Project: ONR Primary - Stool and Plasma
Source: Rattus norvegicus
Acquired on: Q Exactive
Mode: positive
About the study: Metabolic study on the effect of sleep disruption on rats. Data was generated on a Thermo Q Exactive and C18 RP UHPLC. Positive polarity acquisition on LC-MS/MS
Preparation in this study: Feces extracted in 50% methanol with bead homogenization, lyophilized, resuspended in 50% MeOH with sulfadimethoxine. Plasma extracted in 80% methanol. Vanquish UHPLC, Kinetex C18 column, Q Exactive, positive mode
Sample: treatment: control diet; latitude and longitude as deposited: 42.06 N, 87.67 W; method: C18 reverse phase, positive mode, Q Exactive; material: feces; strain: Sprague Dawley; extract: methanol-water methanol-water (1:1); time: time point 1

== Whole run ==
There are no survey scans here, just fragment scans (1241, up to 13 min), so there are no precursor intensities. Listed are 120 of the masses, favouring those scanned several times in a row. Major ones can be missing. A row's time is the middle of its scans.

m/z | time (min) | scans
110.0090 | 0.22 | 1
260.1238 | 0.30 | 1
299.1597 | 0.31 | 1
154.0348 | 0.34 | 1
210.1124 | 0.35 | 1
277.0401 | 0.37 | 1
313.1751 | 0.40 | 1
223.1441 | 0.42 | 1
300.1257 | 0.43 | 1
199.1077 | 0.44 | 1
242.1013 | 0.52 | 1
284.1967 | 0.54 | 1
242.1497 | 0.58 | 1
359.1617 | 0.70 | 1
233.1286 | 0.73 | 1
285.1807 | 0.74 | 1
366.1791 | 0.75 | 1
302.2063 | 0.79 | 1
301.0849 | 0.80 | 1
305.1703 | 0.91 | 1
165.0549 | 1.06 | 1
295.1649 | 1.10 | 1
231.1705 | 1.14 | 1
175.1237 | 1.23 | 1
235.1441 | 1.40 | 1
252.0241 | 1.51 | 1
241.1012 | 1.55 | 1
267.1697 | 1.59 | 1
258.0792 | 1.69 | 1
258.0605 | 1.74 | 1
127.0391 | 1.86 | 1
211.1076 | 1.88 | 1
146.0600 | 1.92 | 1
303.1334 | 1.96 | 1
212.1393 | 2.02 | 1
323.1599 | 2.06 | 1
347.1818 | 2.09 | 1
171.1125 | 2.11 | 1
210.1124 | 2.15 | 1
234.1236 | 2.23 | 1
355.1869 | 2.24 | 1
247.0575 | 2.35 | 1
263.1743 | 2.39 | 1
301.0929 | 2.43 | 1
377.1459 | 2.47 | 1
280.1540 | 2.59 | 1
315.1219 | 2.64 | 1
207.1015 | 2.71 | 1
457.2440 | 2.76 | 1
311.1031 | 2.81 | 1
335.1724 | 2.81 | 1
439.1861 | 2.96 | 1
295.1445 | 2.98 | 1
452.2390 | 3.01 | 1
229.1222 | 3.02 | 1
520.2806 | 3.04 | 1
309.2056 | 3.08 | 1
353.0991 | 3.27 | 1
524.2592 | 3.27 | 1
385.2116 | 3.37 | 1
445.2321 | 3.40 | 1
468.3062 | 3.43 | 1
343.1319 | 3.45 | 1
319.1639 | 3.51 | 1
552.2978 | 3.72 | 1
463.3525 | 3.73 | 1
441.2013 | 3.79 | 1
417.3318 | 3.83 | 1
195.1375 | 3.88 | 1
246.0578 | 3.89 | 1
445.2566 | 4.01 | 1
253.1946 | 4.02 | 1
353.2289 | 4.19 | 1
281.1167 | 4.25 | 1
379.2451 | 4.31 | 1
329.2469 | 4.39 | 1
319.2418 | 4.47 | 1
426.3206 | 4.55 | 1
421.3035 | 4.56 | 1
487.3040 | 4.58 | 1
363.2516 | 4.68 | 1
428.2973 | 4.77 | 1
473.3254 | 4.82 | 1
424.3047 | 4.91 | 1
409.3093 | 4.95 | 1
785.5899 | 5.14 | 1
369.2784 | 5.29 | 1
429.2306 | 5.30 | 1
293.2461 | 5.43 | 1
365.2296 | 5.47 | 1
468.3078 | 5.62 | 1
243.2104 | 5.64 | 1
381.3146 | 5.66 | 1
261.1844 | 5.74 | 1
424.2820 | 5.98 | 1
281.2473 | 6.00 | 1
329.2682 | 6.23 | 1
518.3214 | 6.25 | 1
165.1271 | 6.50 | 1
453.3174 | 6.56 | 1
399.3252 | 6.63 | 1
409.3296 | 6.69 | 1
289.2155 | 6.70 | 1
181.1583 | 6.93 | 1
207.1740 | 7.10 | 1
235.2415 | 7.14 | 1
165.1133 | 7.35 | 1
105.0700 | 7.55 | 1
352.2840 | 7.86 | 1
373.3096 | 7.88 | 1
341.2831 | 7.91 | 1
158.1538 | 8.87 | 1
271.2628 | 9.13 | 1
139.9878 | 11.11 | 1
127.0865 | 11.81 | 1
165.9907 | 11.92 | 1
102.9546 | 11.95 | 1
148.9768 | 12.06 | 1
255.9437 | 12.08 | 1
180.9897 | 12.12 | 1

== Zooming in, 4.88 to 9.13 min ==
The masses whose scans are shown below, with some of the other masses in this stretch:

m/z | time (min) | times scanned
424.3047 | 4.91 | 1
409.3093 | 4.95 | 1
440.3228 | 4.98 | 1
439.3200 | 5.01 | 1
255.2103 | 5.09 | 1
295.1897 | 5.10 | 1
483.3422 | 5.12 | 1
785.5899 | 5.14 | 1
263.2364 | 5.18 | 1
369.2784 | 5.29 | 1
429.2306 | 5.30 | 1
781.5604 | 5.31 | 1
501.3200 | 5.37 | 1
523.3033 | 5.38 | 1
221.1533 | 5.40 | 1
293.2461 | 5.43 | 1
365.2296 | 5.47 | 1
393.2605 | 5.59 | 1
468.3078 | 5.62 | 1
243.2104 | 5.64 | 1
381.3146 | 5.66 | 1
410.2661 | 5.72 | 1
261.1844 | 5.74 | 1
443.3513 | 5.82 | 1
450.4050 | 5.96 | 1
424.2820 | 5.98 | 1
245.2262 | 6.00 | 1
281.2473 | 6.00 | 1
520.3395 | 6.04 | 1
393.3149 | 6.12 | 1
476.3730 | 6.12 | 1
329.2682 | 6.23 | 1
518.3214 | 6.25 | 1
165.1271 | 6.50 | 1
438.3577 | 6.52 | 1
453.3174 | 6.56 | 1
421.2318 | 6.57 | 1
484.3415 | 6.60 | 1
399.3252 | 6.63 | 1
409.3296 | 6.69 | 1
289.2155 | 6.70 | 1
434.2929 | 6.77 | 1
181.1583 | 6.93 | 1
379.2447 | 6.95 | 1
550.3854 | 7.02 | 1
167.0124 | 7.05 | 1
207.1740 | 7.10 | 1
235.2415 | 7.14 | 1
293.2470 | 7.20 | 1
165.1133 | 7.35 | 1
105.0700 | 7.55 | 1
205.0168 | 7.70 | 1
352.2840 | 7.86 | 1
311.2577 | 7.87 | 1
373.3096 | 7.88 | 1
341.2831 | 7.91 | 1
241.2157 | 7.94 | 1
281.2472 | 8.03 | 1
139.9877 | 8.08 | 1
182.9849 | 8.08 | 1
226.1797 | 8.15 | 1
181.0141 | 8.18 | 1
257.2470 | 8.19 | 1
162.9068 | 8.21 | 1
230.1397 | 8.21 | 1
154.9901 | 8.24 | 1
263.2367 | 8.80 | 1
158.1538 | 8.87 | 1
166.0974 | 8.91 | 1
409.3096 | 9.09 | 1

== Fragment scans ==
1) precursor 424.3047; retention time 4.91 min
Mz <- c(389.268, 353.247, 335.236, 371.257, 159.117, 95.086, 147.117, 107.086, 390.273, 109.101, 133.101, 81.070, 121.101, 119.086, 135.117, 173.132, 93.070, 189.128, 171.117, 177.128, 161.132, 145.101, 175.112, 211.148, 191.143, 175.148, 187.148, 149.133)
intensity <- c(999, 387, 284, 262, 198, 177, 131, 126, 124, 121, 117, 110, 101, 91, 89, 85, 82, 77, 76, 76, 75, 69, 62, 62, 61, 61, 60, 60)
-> The ion is C24H42NO5+. (p = 1.00). Likely class: Steroids and steroid derivatives.
Peak assignments:
  389.268 C24H37O4+
  371.257 C24H35O3+
  353.247 C24H33O2+
  335.236 C24H31O+
  211.148 C16H19+
  191.143 C13H19O+
  189.128 C13H17O+
  187.148 C14H19+
  177.128 C12H17O+
  175.148 C13H19+
  175.112 C12H15O+
  173.132 C13H17+
  171.117 C13H15+
  161.132 C12H17+
  159.117 C12H15+
  149.133 C11H17+
  147.117 C11H15+
  145.101 C11H13+
  135.117 C10H15+
  133.101 C10H13+
  121.101 C9H13+
  119.086 C9H11+
  109.101 C8H13+
  107.086 C8H11+
  95.086 C7H11+
  93.070 C7H9+
  81.070 C6H9+

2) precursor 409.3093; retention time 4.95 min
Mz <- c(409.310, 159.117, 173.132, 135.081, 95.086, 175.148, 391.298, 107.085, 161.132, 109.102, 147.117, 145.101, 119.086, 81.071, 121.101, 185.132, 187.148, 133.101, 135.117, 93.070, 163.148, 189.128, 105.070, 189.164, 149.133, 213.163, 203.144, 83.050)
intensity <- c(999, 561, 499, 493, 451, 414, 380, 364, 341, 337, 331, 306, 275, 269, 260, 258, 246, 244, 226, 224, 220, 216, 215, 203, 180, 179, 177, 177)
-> The ion is C28H41O2+. (p = 0.98).
Peak assignments:
  409.310 precursor
  213.163 C16H21+
  203.144 C14H19O+
  189.164 C14H21+
  189.128 C13H17O+
  187.148 C14H19+
  185.132 C14H17+
  175.148 C13H19+
  173.132 C13H17+
  163.148 C12H19+
  161.132 C12H17+
  159.117 C12H15+
  149.133 C11H17+
  147.117 C11H15+
  145.101 C11H13+
  135.117 C10H15+
  135.081 C9H11O+
  133.101 C10H13+
  121.101 C9H13+
  119.086 C9H11+
  109.102 C8H13+
  107.085 C8H11+
  105.070 C8H9+
  95.086 C7H11+
  93.070 C7H9+
  83.050 C5H7O+
  81.071 C6H9+

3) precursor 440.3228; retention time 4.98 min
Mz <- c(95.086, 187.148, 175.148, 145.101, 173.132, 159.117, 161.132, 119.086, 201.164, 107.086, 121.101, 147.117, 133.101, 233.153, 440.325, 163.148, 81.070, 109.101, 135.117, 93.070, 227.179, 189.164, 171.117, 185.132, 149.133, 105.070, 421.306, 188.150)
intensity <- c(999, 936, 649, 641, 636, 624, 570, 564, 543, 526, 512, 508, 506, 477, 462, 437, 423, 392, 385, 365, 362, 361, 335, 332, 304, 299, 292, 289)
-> The ion is C29H43O3+. What was isolated is the M+1 isotope of that ion. (p = 0.95)

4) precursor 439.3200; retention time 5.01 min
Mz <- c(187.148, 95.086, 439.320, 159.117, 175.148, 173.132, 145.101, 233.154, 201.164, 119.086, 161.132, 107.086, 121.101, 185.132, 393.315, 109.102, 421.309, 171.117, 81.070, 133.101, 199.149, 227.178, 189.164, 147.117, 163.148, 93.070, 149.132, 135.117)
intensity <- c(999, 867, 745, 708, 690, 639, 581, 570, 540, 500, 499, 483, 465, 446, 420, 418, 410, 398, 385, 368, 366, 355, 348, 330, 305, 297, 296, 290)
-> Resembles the [M+H]+ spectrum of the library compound (CC(=CCCC(C)C1CCC2(C)C3=CCC4C(C)(C)C(=O)CCC4(C)C3CCC12C)C(=O)O, m/z 455.3520); the precursor differs by -CH4. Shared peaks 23, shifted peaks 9. That gives C29H42O3 ([M+H]+). The formula is firmer than the structure.
Peak assignments:
  439.320 precursor
  233.154 C15H21O2+
  201.164 C15H21+
  199.149 C15H19+
  189.164 C14H21+
  187.148 C14H19+
  185.132 C14H17+
  175.148 C13H19+
  173.132 C13H17+
  171.117 C13H15+
  163.148 C12H19+
  161.132 C12H17+
  159.117 C12H15+
  149.132 C11H17+
  147.117 C11H15+
  145.101 C11H13+
  135.117 C10H15+
  133.101 C10H13+
  121.101 C9H13+
  119.086 C9H11+
  109.102 C8H13+
  107.086 C8H11+
  95.086 C7H11+
  93.070 C7H9+
  81.070 C6H9+

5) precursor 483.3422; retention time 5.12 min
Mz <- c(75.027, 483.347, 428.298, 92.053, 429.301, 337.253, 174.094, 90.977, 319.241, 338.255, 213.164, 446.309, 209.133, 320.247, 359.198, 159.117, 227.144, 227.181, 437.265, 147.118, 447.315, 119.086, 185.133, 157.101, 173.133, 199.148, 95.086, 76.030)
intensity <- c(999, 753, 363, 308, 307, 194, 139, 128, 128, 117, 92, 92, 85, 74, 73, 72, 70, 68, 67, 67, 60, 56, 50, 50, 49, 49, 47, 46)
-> Fragments with one fitting formula: 159.117 C12H15+, 147.118 C11H15+, 119.086 C9H11+.

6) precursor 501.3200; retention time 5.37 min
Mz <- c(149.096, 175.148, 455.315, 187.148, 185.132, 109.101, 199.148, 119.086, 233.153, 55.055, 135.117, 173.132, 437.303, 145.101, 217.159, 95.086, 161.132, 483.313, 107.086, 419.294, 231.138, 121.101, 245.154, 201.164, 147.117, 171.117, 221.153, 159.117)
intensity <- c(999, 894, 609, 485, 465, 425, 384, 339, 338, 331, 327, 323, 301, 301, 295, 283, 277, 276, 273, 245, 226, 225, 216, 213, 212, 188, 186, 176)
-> The ion is C30H45O6+. (p = 1.00). Likely class: Prenol lipids.
Peak assignments:
  483.313 C30H43O5+
  455.315 C29H43O4+
  419.294 C29H39O2+
  245.154 C16H21O2+
  231.138 C15H19O2+
  221.153 C14H21O2+
  217.159 C15H21O+
  201.164 C15H21+
  199.148 C15H19+
  187.148 C14H19+
  185.132 C14H17+
  175.148 C13H19+
  173.132 C13H17+
  171.117 C13H15+
  161.132 C12H17+
  159.117 C12H15+
  149.096 C10H13O+
  147.117 C11H15+
  145.101 C11H13+
  135.117 C10H15+
  121.101 C9H13+
  119.086 C9H11+
  109.101 C8H13+
  107.086 C8H11+
  95.086 C7H11+
  55.055 C4H7+

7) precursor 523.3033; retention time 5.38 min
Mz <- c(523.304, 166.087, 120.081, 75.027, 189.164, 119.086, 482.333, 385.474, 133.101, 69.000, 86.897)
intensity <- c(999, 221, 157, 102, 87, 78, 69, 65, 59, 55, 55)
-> Fragments with one fitting formula: 133.101 C10H13+, 120.081 C8H10N+, 119.086 C9H11+. Often a marker: 120.081 (phenylalanine immonium); isomers are possible.

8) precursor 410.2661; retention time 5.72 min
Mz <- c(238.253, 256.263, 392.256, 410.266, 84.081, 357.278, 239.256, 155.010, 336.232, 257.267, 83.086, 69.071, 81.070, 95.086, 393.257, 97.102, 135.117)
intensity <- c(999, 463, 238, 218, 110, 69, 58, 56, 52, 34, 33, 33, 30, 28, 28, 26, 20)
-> [M+H]+ of LPE O-14:1, C19H40NO6P. (p = 0.94).
Peak assignments:
  410.266 precursor
  392.256 C19H39NO5P+
  336.232 C16H35NO4P+
  256.263 C16H34NO+
  238.253 C16H32N+
  155.010 C3H8O5P+
  84.081 C5H10N+

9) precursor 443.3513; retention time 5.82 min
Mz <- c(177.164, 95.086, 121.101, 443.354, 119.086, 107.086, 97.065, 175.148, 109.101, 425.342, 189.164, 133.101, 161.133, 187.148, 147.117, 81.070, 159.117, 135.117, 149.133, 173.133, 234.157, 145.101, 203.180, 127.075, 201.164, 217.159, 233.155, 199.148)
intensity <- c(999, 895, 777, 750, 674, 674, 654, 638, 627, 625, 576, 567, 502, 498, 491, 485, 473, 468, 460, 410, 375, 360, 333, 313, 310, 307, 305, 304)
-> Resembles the [M+H]+ spectrum of a known compound (C=C(C)C1CCC2(C(=O)O)CCC3(C)C(CCC4C5(C)CCC(=O)C(C)(C)C5C(O)CC43C)C12, m/z 471.3469); the precursor differs by -CO. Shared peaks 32, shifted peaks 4. That gives C29H46O3 ([M+H]+). The scaffold is a hypothesis.
Peak assignments:
  443.354 precursor
  425.342 C29H45O2+
  217.159 C15H21O+
  203.180 C15H23+
  201.164 C15H21+
  199.148 C15H19+
  189.164 C14H21+
  187.148 C14H19+
  177.164 C13H21+
  175.148 C13H19+
  173.133 C13H17+
  161.133 C12H17+
  159.117 C12H15+
  149.133 C11H17+
  147.117 C11H15+
  145.101 C11H13+
  135.117 C10H15+
  133.101 C10H13+
  121.101 C9H13+
  119.086 C9H11+
  109.101 C8H13+
  107.086 C8H11+
  95.086 C7H11+
  81.070 C6H9+

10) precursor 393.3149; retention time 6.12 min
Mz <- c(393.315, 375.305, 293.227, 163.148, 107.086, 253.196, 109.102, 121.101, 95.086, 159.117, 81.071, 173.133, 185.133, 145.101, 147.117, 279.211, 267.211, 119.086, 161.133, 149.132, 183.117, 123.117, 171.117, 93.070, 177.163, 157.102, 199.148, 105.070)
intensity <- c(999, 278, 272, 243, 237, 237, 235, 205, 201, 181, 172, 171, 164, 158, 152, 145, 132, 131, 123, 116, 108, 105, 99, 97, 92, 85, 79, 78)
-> The ion is C28H41O+. (p = 0.90).
Peak assignments:
  393.315 precursor
  375.305 C28H39+
  293.227 C22H29+
  279.211 C21H27+
  267.211 C20H27+
  253.196 C19H25+
  199.148 C15H19+
  185.133 C14H17+
  183.117 C14H15+
  177.163 C13H21+
  173.133 C13H17+
  171.117 C13H15+
  163.148 C12H19+
  161.133 C12H17+
  159.117 C12H15+
  157.102 C12H13+
  149.132 C11H17+
  147.117 C11H15+
  145.101 C11H13+
  123.117 C9H15+
  121.101 C9H13+
  119.086 C9H11+
  109.102 C8H13+
  107.086 C8H11+
  105.070 C8H9+
  95.086 C7H11+
  93.070 C7H9+
  81.071 C6H9+

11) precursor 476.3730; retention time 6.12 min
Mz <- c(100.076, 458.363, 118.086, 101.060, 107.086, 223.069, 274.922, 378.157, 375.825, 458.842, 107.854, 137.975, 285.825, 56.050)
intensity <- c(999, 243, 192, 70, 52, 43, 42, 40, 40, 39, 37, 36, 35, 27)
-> The ion is C29H50NO4+. (p = 1.00). Likely class: Steroids and steroid derivatives.
Peak assignments:
  458.363 C29H48NO3+
  118.086 C5H12NO2+
  107.086 C8H11+
  101.060 C5H9O2+
  100.076 C5H10NO+

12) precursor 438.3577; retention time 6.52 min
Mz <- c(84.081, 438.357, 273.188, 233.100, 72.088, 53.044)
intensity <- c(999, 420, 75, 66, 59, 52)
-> The ion is C26H48NO4+. (p = 0.92).
Peak assignments:
  438.357 precursor
  84.081 C5H10N+

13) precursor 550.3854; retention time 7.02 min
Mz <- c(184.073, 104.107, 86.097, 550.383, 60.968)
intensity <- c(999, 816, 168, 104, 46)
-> Ion C28H57NO7P+, likely [M+H]+ of C28H56NO7P; structure open. (p = 0.82). Likely class: Glycerophospholipids.
Peak assignments:
  550.383 precursor
  184.073 C5H15NO4P+
  104.107 C5H14NO+
  86.097 C5H12N+

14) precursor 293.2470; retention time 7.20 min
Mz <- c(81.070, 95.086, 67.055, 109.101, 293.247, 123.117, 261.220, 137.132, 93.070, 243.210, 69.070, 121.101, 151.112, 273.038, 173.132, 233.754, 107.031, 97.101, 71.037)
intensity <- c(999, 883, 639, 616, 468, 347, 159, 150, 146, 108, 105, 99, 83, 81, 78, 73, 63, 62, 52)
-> The ion is C19H33O2+. (p = 1.00). Likely class: Fatty Acyls.
Peak assignments:
  293.247 precursor
  151.112 C10H15O+
  137.132 C10H17+
  123.117 C9H15+
  121.101 C9H13+
  109.101 C8H13+
  97.101 C7H13+
  95.086 C7H11+
  93.070 C7H9+
  81.070 C6H9+
  69.070 C5H9+
  67.055 C5H7+

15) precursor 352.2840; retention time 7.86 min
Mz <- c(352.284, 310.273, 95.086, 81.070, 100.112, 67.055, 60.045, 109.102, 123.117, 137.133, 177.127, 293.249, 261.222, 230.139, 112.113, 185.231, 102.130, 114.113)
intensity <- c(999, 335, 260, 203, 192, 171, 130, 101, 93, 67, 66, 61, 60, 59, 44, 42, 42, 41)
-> The ion is C21H38NO3+. (p = 0.99).
Peak assignments:
  352.284 precursor
  310.273 C19H36NO2+
  293.249 C19H33O2+
  261.222 C18H29O+
  177.127 C12H17O+
  137.133 C10H17+
  123.117 C9H15+
  112.113 C7H14N+
  109.102 C8H13+
  100.112 C6H14N+
  95.086 C7H11+
  81.070 C6H9+
  67.055 C5H7+
  60.045 C2H6NO+

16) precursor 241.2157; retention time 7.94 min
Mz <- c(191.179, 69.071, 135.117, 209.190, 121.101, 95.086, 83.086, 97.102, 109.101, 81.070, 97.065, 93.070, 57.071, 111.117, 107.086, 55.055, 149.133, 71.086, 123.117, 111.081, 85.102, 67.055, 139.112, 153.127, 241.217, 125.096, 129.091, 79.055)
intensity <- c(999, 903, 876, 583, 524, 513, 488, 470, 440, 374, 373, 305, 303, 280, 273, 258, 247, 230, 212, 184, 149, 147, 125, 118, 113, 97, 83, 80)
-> Ion C15H29O2+, likely [M+H]+ of C15H28O2; structure open. (p = 0.77). Likely class: Fatty Acyls.
Peak assignments:
  241.217 precursor
  209.190 C14H25O+
  191.179 C14H23+
  139.112 C9H15O+
  129.091 C7H13O2+
  125.096 C8H13O+
  123.117 C9H15+
  121.101 C9H13+
  111.117 C8H15+
  111.081 C7H11O+
  109.101 C8H13+
  107.086 C8H11+
  97.102 C7H13+
  97.065 C6H9O+
  95.086 C7H11+
  93.070 C7H9+
  85.102 C6H13+
  83.086 C6H11+
  81.070 C6H9+
  79.055 C6H7+
  71.086 C5H11+
  69.071 C5H9+
  67.055 C5H7+
  57.071 C4H9+
  55.055 C4H7+

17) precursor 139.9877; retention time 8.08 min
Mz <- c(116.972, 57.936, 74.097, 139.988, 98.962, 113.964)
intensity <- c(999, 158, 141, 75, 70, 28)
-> Likely inorganic or metal-containing ion. A better scan would help confirm this. (p = 0.78)

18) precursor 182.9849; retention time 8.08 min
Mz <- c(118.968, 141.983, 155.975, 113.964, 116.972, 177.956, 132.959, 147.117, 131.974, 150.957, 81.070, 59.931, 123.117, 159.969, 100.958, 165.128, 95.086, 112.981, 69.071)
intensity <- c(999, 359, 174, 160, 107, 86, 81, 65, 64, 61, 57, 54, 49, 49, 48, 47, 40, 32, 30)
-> Likely inorganic or metal-containing ion. (p = 0.80)

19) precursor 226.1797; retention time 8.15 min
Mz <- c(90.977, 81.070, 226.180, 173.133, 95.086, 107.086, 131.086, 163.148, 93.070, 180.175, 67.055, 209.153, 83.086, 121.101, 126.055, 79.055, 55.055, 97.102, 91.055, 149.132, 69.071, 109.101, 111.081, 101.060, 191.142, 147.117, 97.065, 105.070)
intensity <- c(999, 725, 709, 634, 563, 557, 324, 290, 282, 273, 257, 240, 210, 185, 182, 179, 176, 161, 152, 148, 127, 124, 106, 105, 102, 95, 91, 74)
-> The ion is C13H24NO2+. (p = 1.00).
Peak assignments:
  226.180 precursor
  209.153 C13H21O2+
  180.175 C12H22N+
  173.133 C13H17+
  163.148 C12H19+
  149.132 C11H17+
  147.117 C11H15+
  131.086 C10H11+
  126.055 C6H8NO2+
  121.101 C9H13+
  111.081 C7H11O+
  109.101 C8H13+
  107.086 C8H11+
  105.070 C8H9+
  101.060 C5H9O2+
  97.102 C7H13+
  97.065 C6H9O+
  95.086 C7H11+
  93.070 C7H9+
  91.055 C7H7+
  83.086 C6H11+
  81.070 C6H9+
  79.055 C6H7+
  69.071 C5H9+
  67.055 C5H7+
  55.055 C4H7+

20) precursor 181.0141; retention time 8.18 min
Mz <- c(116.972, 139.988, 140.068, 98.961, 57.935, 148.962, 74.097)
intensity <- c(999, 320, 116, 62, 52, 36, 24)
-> Likely inorganic or metal-containing ion. (p = 0.80)

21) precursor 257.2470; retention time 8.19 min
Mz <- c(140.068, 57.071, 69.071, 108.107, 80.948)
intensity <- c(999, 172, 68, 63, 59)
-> The ion is C16H33O2+. A better scan would help confirm this. Some main peaks are unassigned, so the spectrum may be mixed.

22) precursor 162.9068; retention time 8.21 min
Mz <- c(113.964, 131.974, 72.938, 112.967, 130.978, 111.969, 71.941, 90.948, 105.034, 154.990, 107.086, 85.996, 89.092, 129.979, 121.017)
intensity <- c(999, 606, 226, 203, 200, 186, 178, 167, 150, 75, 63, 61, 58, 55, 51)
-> Likely inorganic or metal-containing ion. (p = 0.80)

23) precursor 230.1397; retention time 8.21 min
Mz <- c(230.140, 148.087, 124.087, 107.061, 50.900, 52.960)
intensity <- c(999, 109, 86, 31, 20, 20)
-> Tentative composition C12H16N5+. (p = 0.88).
Peak assignments:
  230.140 precursor
  148.087 C8H10N3+
  124.087 C6H10N3+
  107.061 C6H7N2+

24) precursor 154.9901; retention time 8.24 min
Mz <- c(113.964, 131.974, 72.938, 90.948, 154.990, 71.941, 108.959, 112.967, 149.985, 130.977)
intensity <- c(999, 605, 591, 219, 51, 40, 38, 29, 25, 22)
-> Likely inorganic or metal-containing ion. (p = 0.80)

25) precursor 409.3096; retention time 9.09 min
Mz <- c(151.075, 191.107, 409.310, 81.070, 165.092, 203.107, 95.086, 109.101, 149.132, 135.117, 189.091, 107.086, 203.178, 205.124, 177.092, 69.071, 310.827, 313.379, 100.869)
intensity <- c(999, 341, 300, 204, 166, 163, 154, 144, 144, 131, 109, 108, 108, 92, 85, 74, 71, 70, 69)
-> The ion is C28H41O2+. (p = 0.99). Likely class: Prenol lipids.
Peak assignments:
  409.310 precursor
  203.107 C13H15O2+
  191.107 C12H15O2+
  189.091 C12H13O2+
  177.092 C11H13O2+
  165.092 C10H13O2+
  151.075 C9H11O2+
  149.132 C11H17+
  135.117 C10H15+
  109.101 C8H13+
  107.086 C8H11+
  95.086 C7H11+
  81.070 C6H9+
  69.071 C5H9+

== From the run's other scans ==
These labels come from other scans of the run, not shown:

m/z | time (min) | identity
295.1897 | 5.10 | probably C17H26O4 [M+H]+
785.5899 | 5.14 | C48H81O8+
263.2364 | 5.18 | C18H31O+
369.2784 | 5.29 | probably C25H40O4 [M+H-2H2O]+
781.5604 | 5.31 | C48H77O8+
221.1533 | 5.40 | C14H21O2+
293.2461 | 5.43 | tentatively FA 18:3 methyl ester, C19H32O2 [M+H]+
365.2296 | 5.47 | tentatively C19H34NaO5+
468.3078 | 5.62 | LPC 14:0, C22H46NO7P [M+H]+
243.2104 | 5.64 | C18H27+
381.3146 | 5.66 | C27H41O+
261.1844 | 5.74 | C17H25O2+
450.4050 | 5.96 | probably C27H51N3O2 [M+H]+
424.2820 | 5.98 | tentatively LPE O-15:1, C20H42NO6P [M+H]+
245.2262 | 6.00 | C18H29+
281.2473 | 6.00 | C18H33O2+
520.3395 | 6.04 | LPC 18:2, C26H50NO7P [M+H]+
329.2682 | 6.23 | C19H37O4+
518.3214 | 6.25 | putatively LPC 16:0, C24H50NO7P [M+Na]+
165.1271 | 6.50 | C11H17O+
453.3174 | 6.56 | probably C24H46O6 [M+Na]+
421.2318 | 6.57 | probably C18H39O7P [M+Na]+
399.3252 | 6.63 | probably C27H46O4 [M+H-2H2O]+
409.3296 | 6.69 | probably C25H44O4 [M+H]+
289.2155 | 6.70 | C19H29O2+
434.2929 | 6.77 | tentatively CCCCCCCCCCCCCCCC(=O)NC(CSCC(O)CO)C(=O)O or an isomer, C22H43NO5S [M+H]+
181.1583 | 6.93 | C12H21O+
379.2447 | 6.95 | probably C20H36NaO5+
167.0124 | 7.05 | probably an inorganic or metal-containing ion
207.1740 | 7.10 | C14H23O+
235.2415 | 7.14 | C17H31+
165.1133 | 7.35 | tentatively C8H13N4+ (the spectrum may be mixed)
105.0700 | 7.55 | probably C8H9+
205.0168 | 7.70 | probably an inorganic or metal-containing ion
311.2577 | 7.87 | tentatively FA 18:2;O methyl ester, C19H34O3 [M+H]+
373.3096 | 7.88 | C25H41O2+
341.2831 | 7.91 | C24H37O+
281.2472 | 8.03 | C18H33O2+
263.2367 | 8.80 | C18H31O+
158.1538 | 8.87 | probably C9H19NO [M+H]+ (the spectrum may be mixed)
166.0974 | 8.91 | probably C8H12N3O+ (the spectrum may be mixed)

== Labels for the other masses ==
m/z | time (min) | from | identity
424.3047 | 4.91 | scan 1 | C24H42NO5+
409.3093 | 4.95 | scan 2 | C28H41O2+
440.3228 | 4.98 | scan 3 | perhaps an isotope peak of C29H43O3+
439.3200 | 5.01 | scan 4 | probably C29H42O3 [M+H]+
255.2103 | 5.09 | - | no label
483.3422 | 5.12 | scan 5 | no label
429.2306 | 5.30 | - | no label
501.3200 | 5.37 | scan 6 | C30H45O6+
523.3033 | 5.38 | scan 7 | no label
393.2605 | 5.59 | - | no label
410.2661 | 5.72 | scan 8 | LPE O-14:1, C19H40NO6P [M+H]+
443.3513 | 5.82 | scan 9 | probably C29H46O3 [M+H]+
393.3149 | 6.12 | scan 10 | C28H41O+
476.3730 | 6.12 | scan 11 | C29H50NO4+
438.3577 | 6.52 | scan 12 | C26H48NO4+
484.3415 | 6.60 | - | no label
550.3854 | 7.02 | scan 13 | probably C28H56NO7P [M+H]+
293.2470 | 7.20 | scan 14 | C19H33O2+
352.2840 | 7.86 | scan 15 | C21H38NO3+
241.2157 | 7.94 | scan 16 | probably C15H28O2 [M+H]+
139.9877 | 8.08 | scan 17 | probably an inorganic or metal-containing ion
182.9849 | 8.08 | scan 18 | probably an inorganic or metal-containing ion
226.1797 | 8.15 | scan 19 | C13H24NO2+
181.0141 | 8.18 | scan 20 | probably an inorganic or metal-containing ion
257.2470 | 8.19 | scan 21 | probably C16H33O2+ (the spectrum may be mixed)
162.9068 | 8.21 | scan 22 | probably an inorganic or metal-containing ion
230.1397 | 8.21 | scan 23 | tentatively C12H16N5+
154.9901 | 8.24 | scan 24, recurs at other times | probably an inorganic or metal-containing ion (perhaps background, or a peak's tail)
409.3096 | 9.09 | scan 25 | C28H41O2+